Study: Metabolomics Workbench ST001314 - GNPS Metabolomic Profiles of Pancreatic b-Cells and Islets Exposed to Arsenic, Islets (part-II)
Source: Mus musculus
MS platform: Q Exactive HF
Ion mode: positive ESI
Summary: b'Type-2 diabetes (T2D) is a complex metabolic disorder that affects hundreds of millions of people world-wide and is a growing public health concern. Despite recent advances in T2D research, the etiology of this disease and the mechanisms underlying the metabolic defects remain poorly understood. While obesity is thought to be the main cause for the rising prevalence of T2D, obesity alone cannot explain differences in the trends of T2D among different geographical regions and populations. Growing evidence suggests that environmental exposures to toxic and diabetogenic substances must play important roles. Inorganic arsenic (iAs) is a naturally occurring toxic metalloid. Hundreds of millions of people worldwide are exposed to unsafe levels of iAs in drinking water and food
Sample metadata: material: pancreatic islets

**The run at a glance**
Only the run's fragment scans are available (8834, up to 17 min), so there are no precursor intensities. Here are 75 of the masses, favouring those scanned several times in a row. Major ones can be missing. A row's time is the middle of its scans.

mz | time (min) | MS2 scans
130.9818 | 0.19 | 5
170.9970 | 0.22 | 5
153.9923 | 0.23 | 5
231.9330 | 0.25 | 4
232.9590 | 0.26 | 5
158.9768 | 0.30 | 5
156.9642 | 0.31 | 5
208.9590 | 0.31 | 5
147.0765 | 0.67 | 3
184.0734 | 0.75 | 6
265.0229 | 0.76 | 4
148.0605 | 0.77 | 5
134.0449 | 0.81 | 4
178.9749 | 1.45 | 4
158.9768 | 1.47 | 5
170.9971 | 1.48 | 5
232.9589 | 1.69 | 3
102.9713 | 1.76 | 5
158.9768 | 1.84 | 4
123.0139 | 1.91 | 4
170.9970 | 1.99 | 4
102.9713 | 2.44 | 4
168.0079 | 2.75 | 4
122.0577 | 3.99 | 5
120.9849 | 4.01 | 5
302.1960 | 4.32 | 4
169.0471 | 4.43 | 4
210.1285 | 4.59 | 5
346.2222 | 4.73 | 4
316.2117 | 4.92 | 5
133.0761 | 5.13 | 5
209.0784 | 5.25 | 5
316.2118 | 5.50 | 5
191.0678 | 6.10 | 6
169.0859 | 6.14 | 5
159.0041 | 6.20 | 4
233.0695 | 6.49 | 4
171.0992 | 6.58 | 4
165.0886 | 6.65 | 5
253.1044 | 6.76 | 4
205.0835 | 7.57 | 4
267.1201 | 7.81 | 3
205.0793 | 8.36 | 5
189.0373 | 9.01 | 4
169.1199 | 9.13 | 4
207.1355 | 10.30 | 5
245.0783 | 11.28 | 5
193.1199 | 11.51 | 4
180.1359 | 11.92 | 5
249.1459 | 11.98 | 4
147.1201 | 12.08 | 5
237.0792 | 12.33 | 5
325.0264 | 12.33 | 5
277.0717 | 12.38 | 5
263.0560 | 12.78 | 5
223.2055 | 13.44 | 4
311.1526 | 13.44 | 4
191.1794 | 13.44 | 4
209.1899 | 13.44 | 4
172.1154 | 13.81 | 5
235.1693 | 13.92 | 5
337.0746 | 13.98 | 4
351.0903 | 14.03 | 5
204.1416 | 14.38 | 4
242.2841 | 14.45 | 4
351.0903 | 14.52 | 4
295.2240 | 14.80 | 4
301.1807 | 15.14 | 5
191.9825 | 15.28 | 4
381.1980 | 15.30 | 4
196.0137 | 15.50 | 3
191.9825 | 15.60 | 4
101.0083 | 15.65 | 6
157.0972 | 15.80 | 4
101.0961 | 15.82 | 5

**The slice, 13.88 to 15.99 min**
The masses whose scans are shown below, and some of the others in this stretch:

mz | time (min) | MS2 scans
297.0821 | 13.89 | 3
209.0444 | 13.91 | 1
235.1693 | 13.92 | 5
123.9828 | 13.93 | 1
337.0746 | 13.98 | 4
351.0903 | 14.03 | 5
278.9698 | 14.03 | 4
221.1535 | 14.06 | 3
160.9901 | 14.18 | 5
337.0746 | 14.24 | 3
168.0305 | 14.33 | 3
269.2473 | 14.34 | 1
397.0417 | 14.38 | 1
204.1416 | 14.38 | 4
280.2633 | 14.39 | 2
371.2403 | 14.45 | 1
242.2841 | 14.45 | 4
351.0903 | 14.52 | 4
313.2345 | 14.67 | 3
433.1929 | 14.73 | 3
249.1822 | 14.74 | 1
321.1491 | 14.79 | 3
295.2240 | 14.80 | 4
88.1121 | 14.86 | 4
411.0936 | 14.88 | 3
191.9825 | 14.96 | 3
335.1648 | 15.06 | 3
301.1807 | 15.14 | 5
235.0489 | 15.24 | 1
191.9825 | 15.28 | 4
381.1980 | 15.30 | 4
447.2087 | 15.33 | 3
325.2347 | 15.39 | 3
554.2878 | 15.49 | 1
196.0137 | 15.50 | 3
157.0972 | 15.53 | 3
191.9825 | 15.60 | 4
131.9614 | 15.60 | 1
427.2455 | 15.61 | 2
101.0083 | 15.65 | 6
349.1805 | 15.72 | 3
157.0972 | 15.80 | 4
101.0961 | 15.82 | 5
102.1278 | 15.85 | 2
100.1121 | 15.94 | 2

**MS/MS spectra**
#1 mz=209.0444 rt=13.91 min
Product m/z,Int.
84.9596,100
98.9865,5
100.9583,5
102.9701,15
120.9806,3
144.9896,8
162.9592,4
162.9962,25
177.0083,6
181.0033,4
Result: Reads as calcium adduct ion (CaC5H12N3O2Na+). Confidence 0.66.

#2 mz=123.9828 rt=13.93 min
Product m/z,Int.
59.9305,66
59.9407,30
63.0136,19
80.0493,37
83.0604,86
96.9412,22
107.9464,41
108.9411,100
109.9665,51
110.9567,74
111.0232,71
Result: Formula: undetermined. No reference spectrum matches.

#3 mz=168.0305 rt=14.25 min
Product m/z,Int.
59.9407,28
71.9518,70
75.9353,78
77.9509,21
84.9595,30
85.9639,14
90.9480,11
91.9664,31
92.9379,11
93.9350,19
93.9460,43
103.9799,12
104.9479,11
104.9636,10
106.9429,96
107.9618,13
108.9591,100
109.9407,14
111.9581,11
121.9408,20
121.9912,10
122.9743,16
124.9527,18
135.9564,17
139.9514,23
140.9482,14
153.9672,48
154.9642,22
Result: Likely inorganic or metal-containing ion. Confidence 0.80.

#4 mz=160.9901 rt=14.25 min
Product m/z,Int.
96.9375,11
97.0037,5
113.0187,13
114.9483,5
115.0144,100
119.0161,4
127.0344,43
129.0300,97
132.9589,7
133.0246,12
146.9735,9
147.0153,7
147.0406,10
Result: Reads as magnesium adduct ion (MgC7H5OS+). Confidence 0.63.

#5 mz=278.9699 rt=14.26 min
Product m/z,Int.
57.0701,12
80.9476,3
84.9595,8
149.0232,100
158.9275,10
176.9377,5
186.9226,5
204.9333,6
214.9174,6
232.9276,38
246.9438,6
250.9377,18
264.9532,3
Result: Likely inorganic or metal-containing ion. This scan alone may not settle the call. Confidence 0.78.

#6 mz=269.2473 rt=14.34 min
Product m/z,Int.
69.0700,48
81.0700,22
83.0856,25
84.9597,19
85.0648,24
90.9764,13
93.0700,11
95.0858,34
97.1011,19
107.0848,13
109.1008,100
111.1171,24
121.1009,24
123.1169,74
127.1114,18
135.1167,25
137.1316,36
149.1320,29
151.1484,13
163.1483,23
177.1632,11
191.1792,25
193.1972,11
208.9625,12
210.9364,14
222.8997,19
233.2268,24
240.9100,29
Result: Ion C17H33O2+, likely [M+H]+ of C17H32O2; structure open. Confidence 0.84.
Ranked candidates for C17H32O2 [M+H]+:
  CC(O)CC1C(C)(O)CCC2C(C)(C)CCCC21C, p=16%
  none of these, p=84%
Peaks:
  69.0700: C5H9+
  81.0700: C6H9+
  83.0856: C6H11+
  85.0648: C5H9O+
  93.0700: C7H9+
  95.0858: C7H11+
  97.1011: C7H13+
  107.0848: C8H11+
  109.1008: C8H13+
  111.1171: C8H15+
  121.1009: C9H13+
  123.1169: C9H15+
  127.1114: C8H15O+
  135.1167: C10H15+
  137.1316: C10H17+
  151.1484: C11H19+
  191.1792: C14H23+
  233.2268: C17H29+ loss of 2 H2O

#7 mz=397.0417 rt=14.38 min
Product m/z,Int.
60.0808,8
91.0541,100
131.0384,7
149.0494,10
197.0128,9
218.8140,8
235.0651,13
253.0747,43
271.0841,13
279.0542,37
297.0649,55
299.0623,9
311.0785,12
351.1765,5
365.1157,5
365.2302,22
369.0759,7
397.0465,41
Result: Formula: undetermined. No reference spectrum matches.

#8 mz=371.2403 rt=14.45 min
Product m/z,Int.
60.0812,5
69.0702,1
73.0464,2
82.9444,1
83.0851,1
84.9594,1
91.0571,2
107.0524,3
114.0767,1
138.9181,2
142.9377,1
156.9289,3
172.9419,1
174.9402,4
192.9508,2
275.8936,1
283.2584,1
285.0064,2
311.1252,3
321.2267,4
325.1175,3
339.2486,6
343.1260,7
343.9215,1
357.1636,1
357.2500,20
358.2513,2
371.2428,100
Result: Formula: undetermined. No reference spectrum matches.

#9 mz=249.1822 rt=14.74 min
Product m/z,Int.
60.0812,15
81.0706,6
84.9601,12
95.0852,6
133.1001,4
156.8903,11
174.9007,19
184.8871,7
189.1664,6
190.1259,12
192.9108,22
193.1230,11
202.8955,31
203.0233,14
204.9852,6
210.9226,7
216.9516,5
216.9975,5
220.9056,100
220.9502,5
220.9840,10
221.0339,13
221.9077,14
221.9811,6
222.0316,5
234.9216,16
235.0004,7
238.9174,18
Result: Formula: undetermined. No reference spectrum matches.

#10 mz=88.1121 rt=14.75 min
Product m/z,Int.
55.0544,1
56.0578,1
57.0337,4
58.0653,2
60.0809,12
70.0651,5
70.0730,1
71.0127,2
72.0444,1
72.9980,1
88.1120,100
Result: Ion C5H14N+, likely [M+H]+ of C5H13N; structure open. Confidence 0.89. Class: Organonitrogen compounds.
Ranked candidates for C5H13N [M+H]+:
  N-ethylpropan-1-amine, CCCNCC, p=19%
  N,N-Diethylmethylamine, CCN(C)CC, p=10%
  N-ethylpropan-2-amine, CCNC(C)C, p=4%
  Isoamylamine, CC(C)CCN, p=4%
  Pentylamine, CCCCCN, p=4%
  none of these, p=59%
Peaks:
  58.0653: C3H8N+ loss of C2H6
  60.0809: C3H10N+ loss of C2H4
  88.1120: C5H14N+ precursor

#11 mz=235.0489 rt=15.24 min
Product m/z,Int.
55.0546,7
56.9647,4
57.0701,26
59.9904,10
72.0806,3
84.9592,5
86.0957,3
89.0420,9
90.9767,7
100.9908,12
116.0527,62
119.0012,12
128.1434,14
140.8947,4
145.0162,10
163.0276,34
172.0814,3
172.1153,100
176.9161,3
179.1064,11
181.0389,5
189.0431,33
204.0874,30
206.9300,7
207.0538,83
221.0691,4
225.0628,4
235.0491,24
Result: Likely metal adduct ion. This scan alone may not settle the call. Confidence 0.88.

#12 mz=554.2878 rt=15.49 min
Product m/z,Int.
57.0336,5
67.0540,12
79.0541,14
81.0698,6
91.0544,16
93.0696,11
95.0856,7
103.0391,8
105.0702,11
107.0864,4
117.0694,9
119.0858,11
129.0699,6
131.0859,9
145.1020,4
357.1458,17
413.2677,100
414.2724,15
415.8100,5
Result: Neutral losses: C2H8NO4P to 413.2677. Formula: undetermined. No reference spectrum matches.

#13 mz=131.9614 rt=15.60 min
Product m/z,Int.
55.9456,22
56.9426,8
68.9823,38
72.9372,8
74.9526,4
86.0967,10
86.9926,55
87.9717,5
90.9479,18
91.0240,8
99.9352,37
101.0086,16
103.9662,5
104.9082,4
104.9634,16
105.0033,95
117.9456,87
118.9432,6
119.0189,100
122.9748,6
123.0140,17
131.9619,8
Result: Neutral losses: CH4O to 99.9352. Formula: undetermined. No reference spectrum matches.

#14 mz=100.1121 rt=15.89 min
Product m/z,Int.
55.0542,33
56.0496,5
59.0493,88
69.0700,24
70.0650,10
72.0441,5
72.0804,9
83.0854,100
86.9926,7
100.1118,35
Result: Ion C6H14N+, likely [M+H]+ of C6H13N; structure open. Confidence 0.83.
Ranked candidates for C6H13N [M+H]+:
  Cyclohexylamine, NC1CCCCC1, p=43%
  1,2-dimethylcyclobutan-1-amine, CC1CCC1(C)N, p=3%
  none of these, p=54%
Peaks:
  55.0542: C4H7+ loss of C2H7N
  56.0496: C3H6N+ loss of C3H8
  69.0700: C5H9+ loss of CH5N
  70.0650: C4H8N+ loss of C2H6
  72.0804: C4H10N+ loss of C2H4
  83.0854: C6H11+ loss of NH3
  100.1118: C6H14N+ precursor

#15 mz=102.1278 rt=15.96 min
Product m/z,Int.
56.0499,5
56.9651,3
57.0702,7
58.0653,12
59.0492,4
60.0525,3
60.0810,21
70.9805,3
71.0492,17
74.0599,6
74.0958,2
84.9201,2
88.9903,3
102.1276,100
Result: The ion is C6H16N+.

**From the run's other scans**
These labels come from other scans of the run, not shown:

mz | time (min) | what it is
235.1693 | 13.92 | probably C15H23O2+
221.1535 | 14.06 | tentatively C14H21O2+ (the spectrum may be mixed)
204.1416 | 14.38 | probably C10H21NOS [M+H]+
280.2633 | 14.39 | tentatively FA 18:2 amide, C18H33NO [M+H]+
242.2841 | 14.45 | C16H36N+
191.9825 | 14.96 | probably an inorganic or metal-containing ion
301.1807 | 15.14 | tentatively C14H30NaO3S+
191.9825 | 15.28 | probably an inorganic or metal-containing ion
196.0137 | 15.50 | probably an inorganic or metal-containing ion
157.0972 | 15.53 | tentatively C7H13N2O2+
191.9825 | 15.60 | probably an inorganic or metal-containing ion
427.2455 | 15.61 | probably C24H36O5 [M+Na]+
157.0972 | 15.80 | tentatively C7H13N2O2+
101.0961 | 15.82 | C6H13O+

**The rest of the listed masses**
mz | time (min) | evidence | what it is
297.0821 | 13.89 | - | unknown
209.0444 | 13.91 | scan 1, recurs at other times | probably a calcium adduct ion (perhaps background, or a peak's tail)
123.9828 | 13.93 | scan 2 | unknown
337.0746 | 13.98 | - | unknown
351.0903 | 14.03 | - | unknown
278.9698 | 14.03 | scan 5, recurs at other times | probably an inorganic or metal-containing ion (perhaps background, or a peak's tail)
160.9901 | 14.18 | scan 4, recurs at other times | probably a magnesium adduct ion (perhaps background, or a peak's tail)
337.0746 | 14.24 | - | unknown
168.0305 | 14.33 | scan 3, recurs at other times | probably an inorganic or metal-containing ion (perhaps background, or a peak's tail)
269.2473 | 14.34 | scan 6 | probably C17H32O2 [M+H]+
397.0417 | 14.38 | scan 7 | unknown
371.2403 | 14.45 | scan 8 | unknown
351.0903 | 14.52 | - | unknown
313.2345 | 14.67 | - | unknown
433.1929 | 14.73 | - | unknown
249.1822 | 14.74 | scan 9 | unknown
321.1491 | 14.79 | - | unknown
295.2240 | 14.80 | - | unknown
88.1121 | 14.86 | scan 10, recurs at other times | probably C5H13N [M+H]+ (perhaps background, or a peak's tail)
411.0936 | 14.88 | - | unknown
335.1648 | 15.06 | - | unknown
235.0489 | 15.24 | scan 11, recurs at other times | probably a metal adduct ion (perhaps background, or a peak's tail)
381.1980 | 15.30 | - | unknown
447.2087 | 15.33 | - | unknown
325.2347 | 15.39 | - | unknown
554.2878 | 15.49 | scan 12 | unknown
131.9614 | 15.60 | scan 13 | unknown
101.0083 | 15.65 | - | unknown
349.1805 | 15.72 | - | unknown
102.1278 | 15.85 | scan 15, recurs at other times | probably C6H16N+ (perhaps background, or a peak's tail)
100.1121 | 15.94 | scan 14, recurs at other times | probably C6H13N [M+H]+ (perhaps background, or a peak's tail)